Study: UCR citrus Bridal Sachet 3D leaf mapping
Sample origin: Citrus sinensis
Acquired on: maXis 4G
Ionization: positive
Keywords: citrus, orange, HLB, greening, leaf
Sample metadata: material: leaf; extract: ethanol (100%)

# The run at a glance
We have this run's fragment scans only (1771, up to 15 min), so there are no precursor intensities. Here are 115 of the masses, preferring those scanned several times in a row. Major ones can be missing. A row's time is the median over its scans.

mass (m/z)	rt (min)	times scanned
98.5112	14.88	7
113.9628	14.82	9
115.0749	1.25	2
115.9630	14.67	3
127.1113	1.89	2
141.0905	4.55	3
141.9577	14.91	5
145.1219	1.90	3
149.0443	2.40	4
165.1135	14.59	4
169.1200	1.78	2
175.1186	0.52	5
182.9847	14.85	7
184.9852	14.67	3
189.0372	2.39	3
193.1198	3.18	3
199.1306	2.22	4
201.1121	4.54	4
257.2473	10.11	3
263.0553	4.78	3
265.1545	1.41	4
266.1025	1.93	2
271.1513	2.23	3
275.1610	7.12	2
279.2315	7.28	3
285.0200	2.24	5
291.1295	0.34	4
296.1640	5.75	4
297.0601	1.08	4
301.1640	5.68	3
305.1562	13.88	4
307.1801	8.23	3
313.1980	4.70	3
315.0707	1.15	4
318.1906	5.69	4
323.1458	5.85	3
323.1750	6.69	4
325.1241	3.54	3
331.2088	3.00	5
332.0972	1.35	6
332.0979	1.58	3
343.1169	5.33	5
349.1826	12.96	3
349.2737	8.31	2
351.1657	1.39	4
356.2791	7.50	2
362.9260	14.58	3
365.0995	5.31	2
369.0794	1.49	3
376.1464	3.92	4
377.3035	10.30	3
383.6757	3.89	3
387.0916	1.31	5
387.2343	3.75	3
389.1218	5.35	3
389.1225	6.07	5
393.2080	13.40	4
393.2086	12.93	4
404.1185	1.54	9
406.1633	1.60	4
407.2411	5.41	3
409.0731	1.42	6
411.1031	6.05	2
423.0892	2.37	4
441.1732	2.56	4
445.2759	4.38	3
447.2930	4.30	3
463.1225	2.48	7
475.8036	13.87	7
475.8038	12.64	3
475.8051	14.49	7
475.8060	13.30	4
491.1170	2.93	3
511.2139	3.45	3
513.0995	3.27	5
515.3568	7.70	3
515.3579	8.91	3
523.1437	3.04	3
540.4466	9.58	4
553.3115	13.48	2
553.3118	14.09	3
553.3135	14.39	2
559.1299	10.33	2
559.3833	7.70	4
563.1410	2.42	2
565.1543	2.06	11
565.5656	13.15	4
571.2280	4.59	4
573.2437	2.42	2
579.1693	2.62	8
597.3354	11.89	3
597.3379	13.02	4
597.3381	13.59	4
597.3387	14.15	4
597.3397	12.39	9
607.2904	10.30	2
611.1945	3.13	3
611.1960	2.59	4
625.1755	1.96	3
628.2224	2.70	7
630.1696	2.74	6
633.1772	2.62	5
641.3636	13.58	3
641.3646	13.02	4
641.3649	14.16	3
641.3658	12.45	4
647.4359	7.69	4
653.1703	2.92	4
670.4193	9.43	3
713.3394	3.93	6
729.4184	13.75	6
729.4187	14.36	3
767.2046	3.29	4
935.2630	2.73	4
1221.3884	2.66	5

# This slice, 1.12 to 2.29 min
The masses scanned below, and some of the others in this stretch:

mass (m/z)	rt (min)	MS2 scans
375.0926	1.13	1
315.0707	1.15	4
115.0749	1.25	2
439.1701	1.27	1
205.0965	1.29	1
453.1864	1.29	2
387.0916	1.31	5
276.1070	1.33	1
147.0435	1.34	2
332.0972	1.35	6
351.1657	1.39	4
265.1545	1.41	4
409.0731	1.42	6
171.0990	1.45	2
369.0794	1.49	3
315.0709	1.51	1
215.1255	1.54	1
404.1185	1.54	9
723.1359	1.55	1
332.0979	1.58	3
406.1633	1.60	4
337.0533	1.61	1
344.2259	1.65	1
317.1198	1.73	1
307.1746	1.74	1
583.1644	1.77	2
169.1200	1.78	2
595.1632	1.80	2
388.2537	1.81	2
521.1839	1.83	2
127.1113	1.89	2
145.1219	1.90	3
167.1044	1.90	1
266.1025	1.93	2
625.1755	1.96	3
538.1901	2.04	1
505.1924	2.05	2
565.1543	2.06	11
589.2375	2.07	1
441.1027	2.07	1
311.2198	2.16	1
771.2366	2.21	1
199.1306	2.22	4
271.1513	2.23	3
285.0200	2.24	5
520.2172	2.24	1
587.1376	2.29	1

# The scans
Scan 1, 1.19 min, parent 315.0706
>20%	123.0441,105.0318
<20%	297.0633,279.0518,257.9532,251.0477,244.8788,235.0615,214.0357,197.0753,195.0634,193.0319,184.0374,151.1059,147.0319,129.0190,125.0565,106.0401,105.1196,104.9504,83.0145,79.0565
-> Composition C13H15O9+; not identified further. Another ion of the same compound would help confirm this.
Fragment ions: 105.0318 = C7H5O+ | 123.0441 = C7H7O2+ | 193.0319 = C6H9O7+ | 195.0634 = C10H11O4+

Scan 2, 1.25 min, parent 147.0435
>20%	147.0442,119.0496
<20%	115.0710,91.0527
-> Composition C9H7O2+; not identified further.
Fragment ions: 91.0527 = C7H7+ (C2O2 lost) | 119.0496 = C8H7O+ (CO lost) | 147.0442 = C9H7O2+ (precursor)

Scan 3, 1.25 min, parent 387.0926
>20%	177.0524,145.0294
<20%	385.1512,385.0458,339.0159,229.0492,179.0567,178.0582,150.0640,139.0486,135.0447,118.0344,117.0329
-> Ion C16H19O11+, likely [M+H]+ of C16H18O11; structure open.
Fragment ions: 117.0329 = C8H5O+ | 135.0447 = C8H7O2+ | 145.0294 = C9H5O2+ | 177.0524 = C10H9O3+

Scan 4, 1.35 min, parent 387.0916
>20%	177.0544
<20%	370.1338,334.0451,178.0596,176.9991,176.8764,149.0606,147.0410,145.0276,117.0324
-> Ion C16H19O11+, likely [M+H]+ of C16H18O11; structure open.
Fragment ions: 117.0324 = C8H5O+ | 145.0276 = C9H5O2+ | 149.0606 = C9H9O2+ | 177.0544 = C10H9O3+

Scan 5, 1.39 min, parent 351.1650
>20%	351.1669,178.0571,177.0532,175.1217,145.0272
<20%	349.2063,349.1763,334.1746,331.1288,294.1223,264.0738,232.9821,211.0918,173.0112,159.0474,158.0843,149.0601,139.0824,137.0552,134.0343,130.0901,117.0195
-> Ion C16H23N4O5+, likely [M+H]+ of C16H22N4O5; structure open.
Chance of each structure for C16H22N4O5 [M+H]+: COc1cc(C=CC(=O)NC(CCCNC(=N)N)C(=O)O)ccc1O (in silico): 0.20 | COc1ccc(C=CC(=O)NC(CCCN=C(N)N)C(=O)O)cc1O: 0.06 | other: 0.74
Fragment ions: 137.0552 = C3H9N2O4+ | 145.0272 = C9H5O2+ | 149.0601 = C9H9O2+ | 175.1217 = C11H15N2+ | 177.0532 = C10H9O3+ | 351.1669 = C16H23N4O5+ (precursor)

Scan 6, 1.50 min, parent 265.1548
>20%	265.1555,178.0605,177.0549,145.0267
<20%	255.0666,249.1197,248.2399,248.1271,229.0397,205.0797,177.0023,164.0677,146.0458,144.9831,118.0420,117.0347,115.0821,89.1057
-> Level 3: C14H20N2O3 | [M+H]+ | Feruloylputrescine or isomer | COc1cc(C=CC(=O)NCCCCN)ccc1O.
Fragment ions: 89.1057 = C4H13N2+ | 145.0267 = C9H5O2+ | 177.0549 = C10H9O3+ (C4H12N2 lost) | 248.1271 = C14H18NO3+ (NH3 lost) | 265.1555 = C14H21N2O3+ (precursor)

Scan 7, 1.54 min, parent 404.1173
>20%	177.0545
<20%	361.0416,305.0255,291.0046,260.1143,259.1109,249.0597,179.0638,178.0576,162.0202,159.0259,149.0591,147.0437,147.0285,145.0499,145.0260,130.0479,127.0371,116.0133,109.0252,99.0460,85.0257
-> Composition C16H22NO11+; not identified further. Another ion of the same compound would help confirm this.
Fragment ions: 127.0371 = C6H7O3+ | 145.0499 = C6H9O4+ | 147.0437 = C9H7O2+ | 149.0591 = C9H9O2+ | 177.0545 = C10H9O3+

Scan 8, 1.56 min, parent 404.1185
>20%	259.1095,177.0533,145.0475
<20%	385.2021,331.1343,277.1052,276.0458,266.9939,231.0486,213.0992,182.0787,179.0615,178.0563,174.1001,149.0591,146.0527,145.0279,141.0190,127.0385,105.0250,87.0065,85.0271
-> Composition C16H22NO11+; not identified further. Another ion of the same compound would help confirm this.
Fragment ions: 85.0271 = C4H5O2+ | 87.0065 = C3H3O3+ | 127.0385 = C6H7O3+ | 145.0279 = C9H5O2+ | 145.0475 = C6H9O4+ | 149.0591 = C9H9O2+ | 177.0533 = C10H9O3+ | 231.0486 = C9H11O7+ | 277.1052 = C15H17O5+

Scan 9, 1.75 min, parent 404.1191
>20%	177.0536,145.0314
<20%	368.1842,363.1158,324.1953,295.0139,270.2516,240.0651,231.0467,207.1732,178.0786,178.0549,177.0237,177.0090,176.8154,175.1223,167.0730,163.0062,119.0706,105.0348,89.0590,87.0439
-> Composition C16H22NO11+; not identified further. Another ion of the same compound would help confirm this.
Fragment ions: 87.0439 = C4H7O2+ | 89.0590 = C4H9O2+ | 119.0706 = C5H11O3+ | 177.0536 = C10H9O3+ | 240.0651 = C14H10NO3+

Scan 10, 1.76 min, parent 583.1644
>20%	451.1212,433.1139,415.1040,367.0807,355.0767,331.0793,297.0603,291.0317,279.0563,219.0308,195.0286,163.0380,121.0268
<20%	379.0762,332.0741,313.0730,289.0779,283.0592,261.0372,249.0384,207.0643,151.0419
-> Ion C26H31O15+, likely [M+H]+ of C26H30O15; structure open.
Fragment ions: 121.0268 = C7H5O2+ | 163.0380 = C9H7O3+ | 195.0286 = C9H7O5+ | 207.0643 = C11H11O4+ | 249.0384 = C12H9O6+ | 261.0372 = C13H9O6+ | 283.0592 = C16H11O5+ | 289.0779 = C8H17O11+ | 291.0317 = C10H11O10+ | 297.0603 = C13H13O8+ | 313.0730 = C10H17O11+ | 331.0793 = C17H15O7+ | 355.0767 = C19H15O7+ | 451.1212 = C21H23O11+

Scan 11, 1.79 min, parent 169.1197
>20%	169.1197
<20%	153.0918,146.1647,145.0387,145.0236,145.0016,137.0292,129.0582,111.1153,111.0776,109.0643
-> Fragments with one fitting formula: 111.1153 C8H15+. No confident formula. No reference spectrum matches.

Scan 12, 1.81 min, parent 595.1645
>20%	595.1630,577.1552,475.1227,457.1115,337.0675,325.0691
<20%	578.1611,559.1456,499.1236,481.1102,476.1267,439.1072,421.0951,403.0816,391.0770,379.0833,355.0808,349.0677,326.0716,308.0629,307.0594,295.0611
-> Formula C27H30O15, ion [M+H]+. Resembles Vicenin 2 (c1(-c2cc(=O)c3c(O)c(C4OC(CO)C(O)C(O)C4O)c(O)c(C4OC(CO)C(O)C(O)C4O)c3o2)ccc(O)cc1) but not peak for peak; possibly an isomer. Class: Flavonoids.
Fragment ions: 295.0611 = C17H11O5+ | 307.0594 = C18H11O5+ | 325.0691 = C18H13O6+ | 337.0675 = C19H13O6+ | 355.0808 = C19H15O7+ | 379.0833 = C14H19O12+ | 403.0816 = C16H19O12+ | 421.0951 = C16H21O13+ | 439.1072 = C16H23O14+ | 457.1115 = C23H21O10+ | 475.1227 = C23H23O11+ | 481.1102 = C25H21O10+ | 499.1236 = C25H23O11+ | 559.1456 = C27H27O13+ (2 H2O lost) | 577.1552 = C27H29O14+ (H2O lost) | 595.1630 = C27H31O15+ (precursor)

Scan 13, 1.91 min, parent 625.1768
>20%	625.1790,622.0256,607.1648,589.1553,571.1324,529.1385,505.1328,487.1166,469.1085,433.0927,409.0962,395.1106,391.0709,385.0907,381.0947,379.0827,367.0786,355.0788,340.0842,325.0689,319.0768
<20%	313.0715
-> Composition C28H33O16+; not identified further.
Fragment ions: 313.0715 = C17H13O6+ | 325.0689 = C18H13O6+ | 355.0788 = C19H15O7+ | 367.0786 = C20H15O7+ | 379.0827 = C14H19O12+ | 381.0947 = C21H17O7+ | 385.0907 = C20H17O8+ | 391.0709 = C11H19O15+ | 395.1106 = C22H19O7+ | 409.0962 = C15H21O13+ | 433.0927 = C17H21O13+ | 505.1328 = C24H25O12+ | 571.1324 = C24H27O16+ (C4H6 lost) | 589.1553 = C28H29O14+ (2 H2O lost) | 607.1648 = C28H31O15+ (H2O lost) | 625.1790 = C28H33O16+ (precursor)

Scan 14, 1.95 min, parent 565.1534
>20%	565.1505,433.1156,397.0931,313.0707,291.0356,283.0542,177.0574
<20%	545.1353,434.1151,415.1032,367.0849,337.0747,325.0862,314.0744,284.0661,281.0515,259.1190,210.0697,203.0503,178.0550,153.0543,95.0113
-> Ion C26H29O14+, likely [M+H]+ of C26H28O14; structure open.
Fragment ions: 95.0113 = C5H3O2+ | 153.0543 = C8H9O3+ | 259.1190 = C12H19O6+ | 281.0515 = C9H13O10+ | 291.0356 = C10H11O10+ | 313.0707 = C17H13O6+ | 337.0747 = C12H17O11+ | 367.0849 = C13H19O12+ | 433.1156 = C21H21O10+ | 565.1505 = C26H29O14+ (precursor)

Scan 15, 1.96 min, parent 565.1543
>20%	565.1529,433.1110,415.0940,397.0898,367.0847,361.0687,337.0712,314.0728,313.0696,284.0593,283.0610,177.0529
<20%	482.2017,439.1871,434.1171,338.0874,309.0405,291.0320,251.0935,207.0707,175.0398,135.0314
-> Composition C26H29O14+; not identified further. Likely class: Flavonoids.
Chance of each structure for C26H28O14 [M+H]+: O=c1cc(-c2ccc(O)cc2)oc2c(C3OC(CO)C(O)C(O)C3OC3OC(CO)C(O)C3O)c(O)cc(O)c12: 0.15 | other: 0.85
Fragment ions: 175.0398 = C10H7O3+ | 177.0529 = C10H9O3+ | 283.0610 = C16H11O5+ | 291.0320 = C10H11O10+ | 309.0405 = C17H9O6+ | 313.0696 = C17H13O6+ | 337.0712 = C19H13O6+ | 367.0847 = C13H19O12+ | 397.0898 = C21H17O8+ | 433.1110 = C21H21O10+ | 565.1529 = C26H29O14+ (precursor)

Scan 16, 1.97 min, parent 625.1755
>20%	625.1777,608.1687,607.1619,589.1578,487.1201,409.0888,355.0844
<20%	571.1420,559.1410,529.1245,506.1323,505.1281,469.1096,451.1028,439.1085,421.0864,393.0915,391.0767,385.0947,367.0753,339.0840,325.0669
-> Composition C28H33O16+; not identified further.
Fragment ions: 325.0669 = C18H13O6+ | 339.0840 = C19H15O6+ | 355.0844 = C12H19O12+ | 385.0947 = C13H21O13+ | 439.1085 = C16H23O14+ | 451.1028 = C17H23O14+ | 487.1201 = C24H23O11+ | 505.1281 = C24H25O12+ | 559.1410 = C27H27O13+ | 571.1420 = C28H27O13+ (3 H2O lost) | 589.1578 = C28H29O14+ (2 H2O lost) | 607.1619 = C28H31O15+ (H2O lost) | 625.1777 = C28H33O16+ (precursor)

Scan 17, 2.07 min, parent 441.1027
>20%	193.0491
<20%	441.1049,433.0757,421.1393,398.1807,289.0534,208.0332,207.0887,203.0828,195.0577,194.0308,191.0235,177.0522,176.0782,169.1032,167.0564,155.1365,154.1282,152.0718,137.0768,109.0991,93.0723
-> Ion formula probably C19H21O12+. This scan alone may not settle the call.
Fragment ions: 177.0522 = C10H9O3+ | 193.0491 = C10H9O4+ | 203.0828 = C16H11+ | 289.0534 = C11H13O9+ | 441.1049 = C19H21O12+ (precursor)

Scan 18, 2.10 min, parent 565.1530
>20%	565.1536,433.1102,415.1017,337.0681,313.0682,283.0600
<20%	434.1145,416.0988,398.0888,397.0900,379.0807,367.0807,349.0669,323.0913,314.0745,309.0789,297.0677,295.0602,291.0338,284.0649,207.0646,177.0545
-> Ion C26H29O14+, likely [M+H]+ of C26H28O14; structure open.
Chance of each structure for C26H28O14 [M+H]+: Isovitexin 2''-O-arabinoside, O=c1cc(-c2ccc(O)cc2)oc2cc(O)c(C3OC(CO)C(O)C(O)C3OC3OCC(O)C(O)C3O)c(O)c12: 0.10 | O=c1cc(-c2ccc(O)cc2)oc2c(C3OC(CO)C(O)C(O)C3OC3OCC(O)C(O)C3O)c(O)cc(O)c12: 0.06 | O=c1cc(-c2ccc(O)cc2)oc2c(C3OC(CO)C(O)C(O)C3OC3OC(CO)C(O)C3O)c(O)cc(O)c12: 0.04 | other: 0.80
Fragment ions: 177.0545 = C10H9O3+ | 207.0646 = C11H11O4+ | 283.0600 = C16H11O5+ | 291.0338 = C10H11O10+ | 295.0602 = C17H11O5+ | 309.0789 = C11H17O10+ | 313.0682 = C17H13O6+ | 323.0913 = C19H15O5+ | 337.0681 = C19H13O6+ | 367.0807 = C20H15O7+ | 397.0900 = C21H17O8+ | 415.1017 = C21H19O9+ | 433.1102 = C21H21O10+ | 565.1536 = C26H29O14+ (precursor)

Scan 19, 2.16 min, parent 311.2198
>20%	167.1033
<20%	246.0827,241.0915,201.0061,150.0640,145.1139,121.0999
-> Ion formula probably C16H32NaO4+. This scan alone may not settle the call.
Fragment ions: 167.1033 = C8H16NaO2+

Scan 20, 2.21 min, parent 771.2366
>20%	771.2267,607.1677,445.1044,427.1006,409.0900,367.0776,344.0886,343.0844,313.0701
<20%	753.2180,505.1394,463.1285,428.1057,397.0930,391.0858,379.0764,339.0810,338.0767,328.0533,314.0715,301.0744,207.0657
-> Ion C34H43O20+, likely [M+H]+ of C34H42O20; structure open. This scan alone may not settle the call.
Chance of each structure for C34H42O20 [M+H]+: 7-O-[alpha-rhamnosyl-(1->2)-glucosyl]isoscoparin, COc1cc(-c2cc(=O)c3c(O)c(C4OC(CO)C(O)C(O)C4O)c(OC4OC(CO)C(O)C(O)C4OC4OC(C)C(O)C(O)C4O)cc3o2)ccc1O: 0.19 | other: 0.81
Fragment ions: 207.0657 = C11H11O4+ | 301.0744 = C9H17O11+ | 313.0701 = C17H13O6+ | 343.0844 = C11H19O12+ | 367.0776 = C20H15O7+ | 391.0858 = C15H19O12+ | 409.0900 = C22H17O8+ | 427.1006 = C22H19O9+ | 445.1044 = C11H25O18+ | 463.1285 = C15H27O16+ | 505.1394 = C17H29O17+ | 753.2180 = C34H41O19+ (H2O lost) | 771.2267 = C34H43O20+ (precursor)

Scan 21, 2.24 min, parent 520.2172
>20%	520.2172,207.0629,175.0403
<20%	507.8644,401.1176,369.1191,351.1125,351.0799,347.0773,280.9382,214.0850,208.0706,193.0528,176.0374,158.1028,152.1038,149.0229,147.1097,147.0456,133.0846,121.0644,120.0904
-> Ion C26H34NO10+, likely [M+H]+ of C26H33NO10; structure open. Likely class: Cinnamic acids and derivatives. This scan alone may not settle the call.
Chance of each structure for C26H33NO10 [M+H]+: CNCCc1ccc(OC2OC(COC(=O)C=Cc3cc(OC)c(O)c(OC)c3)C(O)C(O)C2O)cc1 (in silico): 0.19 | other: 0.81
Fragment ions: 121.0644 = C8H9O+ | 133.0846 = C6H13O3+ | 149.0229 = C8H5O3+ | 207.0629 = C11H11O4+ | 214.0850 = C13H12NO2+ | 347.0773 = C17H15O8+ | 520.2172 = C26H34NO10+ (precursor)

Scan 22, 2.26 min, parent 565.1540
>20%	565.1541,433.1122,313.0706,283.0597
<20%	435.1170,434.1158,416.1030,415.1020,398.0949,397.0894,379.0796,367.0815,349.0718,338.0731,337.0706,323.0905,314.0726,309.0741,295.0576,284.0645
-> Composition C26H29O14+; not identified further. Likely class: Flavonoids.
Fragment ions: 283.0597 = C16H11O5+ | 295.0576 = C17H11O5+ | 309.0741 = C18H13O5+ | 313.0706 = C17H13O6+ | 323.0905 = C19H15O5+ | 337.0706 = C19H13O6+ | 349.0718 = C13H17O11+ | 367.0815 = C20H15O7+ | 397.0894 = C21H17O8+ | 415.1020 = C21H19O9+ | 433.1122 = C21H21O10+ | 565.1541 = C26H29O14+ (precursor)

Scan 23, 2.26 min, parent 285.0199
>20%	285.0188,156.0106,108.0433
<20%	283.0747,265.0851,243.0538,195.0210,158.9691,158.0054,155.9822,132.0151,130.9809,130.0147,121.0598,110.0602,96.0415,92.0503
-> Level 3: C10H9ClN4O2S | [M+H]+ | Sulfachloropyridazine or isomer | Nc1ccc(S(=O)(=O)Nc2ccc(Cl)nn2)cc1 Could also be Sulfaclozine (Nc1ccc(S(=O)(=O)Nc2cncc(Cl)n2)cc1).
Fragment ions: 92.0503 = C6H6N+ | 108.0433 = C6H6NO+ | 110.0602 = C6H8NO+ | 130.0147 = C4H5ClN3+ | 156.0106 = C6H6NO2S+ | 285.0188 = C10H10ClN4O2S+ (precursor)

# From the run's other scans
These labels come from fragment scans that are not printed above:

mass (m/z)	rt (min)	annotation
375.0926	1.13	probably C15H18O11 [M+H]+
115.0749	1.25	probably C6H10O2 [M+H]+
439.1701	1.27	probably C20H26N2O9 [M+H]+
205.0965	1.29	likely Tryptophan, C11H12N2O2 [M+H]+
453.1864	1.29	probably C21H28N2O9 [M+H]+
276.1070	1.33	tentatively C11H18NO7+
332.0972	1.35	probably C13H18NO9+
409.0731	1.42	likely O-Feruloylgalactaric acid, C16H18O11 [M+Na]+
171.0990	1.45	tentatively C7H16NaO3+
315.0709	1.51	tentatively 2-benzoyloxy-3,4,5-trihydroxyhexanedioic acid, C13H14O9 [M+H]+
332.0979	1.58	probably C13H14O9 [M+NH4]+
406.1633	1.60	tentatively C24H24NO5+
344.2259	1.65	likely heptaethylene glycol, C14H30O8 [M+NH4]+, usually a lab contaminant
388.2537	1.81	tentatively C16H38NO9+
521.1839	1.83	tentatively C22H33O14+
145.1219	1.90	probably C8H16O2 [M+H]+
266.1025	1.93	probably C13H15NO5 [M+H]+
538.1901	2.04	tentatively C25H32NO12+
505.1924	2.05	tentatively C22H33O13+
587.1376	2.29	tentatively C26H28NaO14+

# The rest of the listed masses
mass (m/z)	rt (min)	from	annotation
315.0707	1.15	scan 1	probably C13H15O9+
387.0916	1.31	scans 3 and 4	probably C16H18O11 [M+H]+
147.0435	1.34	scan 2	C9H7O2+
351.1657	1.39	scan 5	probably C16H22N4O5 [M+H]+
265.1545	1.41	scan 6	tentatively Feruloylputrescine or an isomer, C14H20N2O3 [M+H]+
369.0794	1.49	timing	probably [M+H-H2O]+ of the molecule that gives 409.0731 (likely O-Feruloylgalactaric acid)
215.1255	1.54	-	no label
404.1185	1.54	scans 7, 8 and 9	probably C16H22NO11+
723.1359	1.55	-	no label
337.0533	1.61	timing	probably [M+Na]+ of the molecule that gives 332.0979 (C13H14O9)
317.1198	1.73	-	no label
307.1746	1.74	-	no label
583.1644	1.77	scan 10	probably C26H30O15 [M+H]+
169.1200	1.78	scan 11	no label
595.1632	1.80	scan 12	tentatively Vicenin 2 or an isomer, C27H30O15 [M+H]+
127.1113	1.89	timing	probably [M+H-H2O]+ of the molecule that gives 145.1219 (C8H16O2)
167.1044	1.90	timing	probably [M+Na]+ of the molecule that gives 145.1219 (C8H16O2)
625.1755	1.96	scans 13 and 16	C28H33O16+
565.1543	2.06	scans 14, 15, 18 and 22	probably C26H28O14 [M+H]+
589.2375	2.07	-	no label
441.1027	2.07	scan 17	tentatively C19H21O12+
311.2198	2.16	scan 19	tentatively C16H32NaO4+
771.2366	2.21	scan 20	probably C34H42O20 [M+H]+
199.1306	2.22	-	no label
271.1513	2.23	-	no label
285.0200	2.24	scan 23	tentatively Sulfachloropyridazine or an isomer, C10H9ClN4O2S [M+H]+, often an added standard
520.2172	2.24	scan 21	probably C26H33NO10 [M+H]+

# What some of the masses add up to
- At 1.42 min, 2 masses probably come from one molecule, likely O-Feruloylgalactaric acid (C16H18O11): 409.0731 [M+Na]+ and 369.0794 [M+H-H2O]+.
- At 1.58 min, 2 masses probably come from one molecule, C13H14O9: 332.0979 [M+NH4]+ and 337.0533 [M+Na]+.
- At 1.90 min, 3 masses probably come from one molecule, C8H16O2: 145.1219 [M+H]+, 167.1044 [M+Na]+ and 127.1113 [M+H-H2O]+.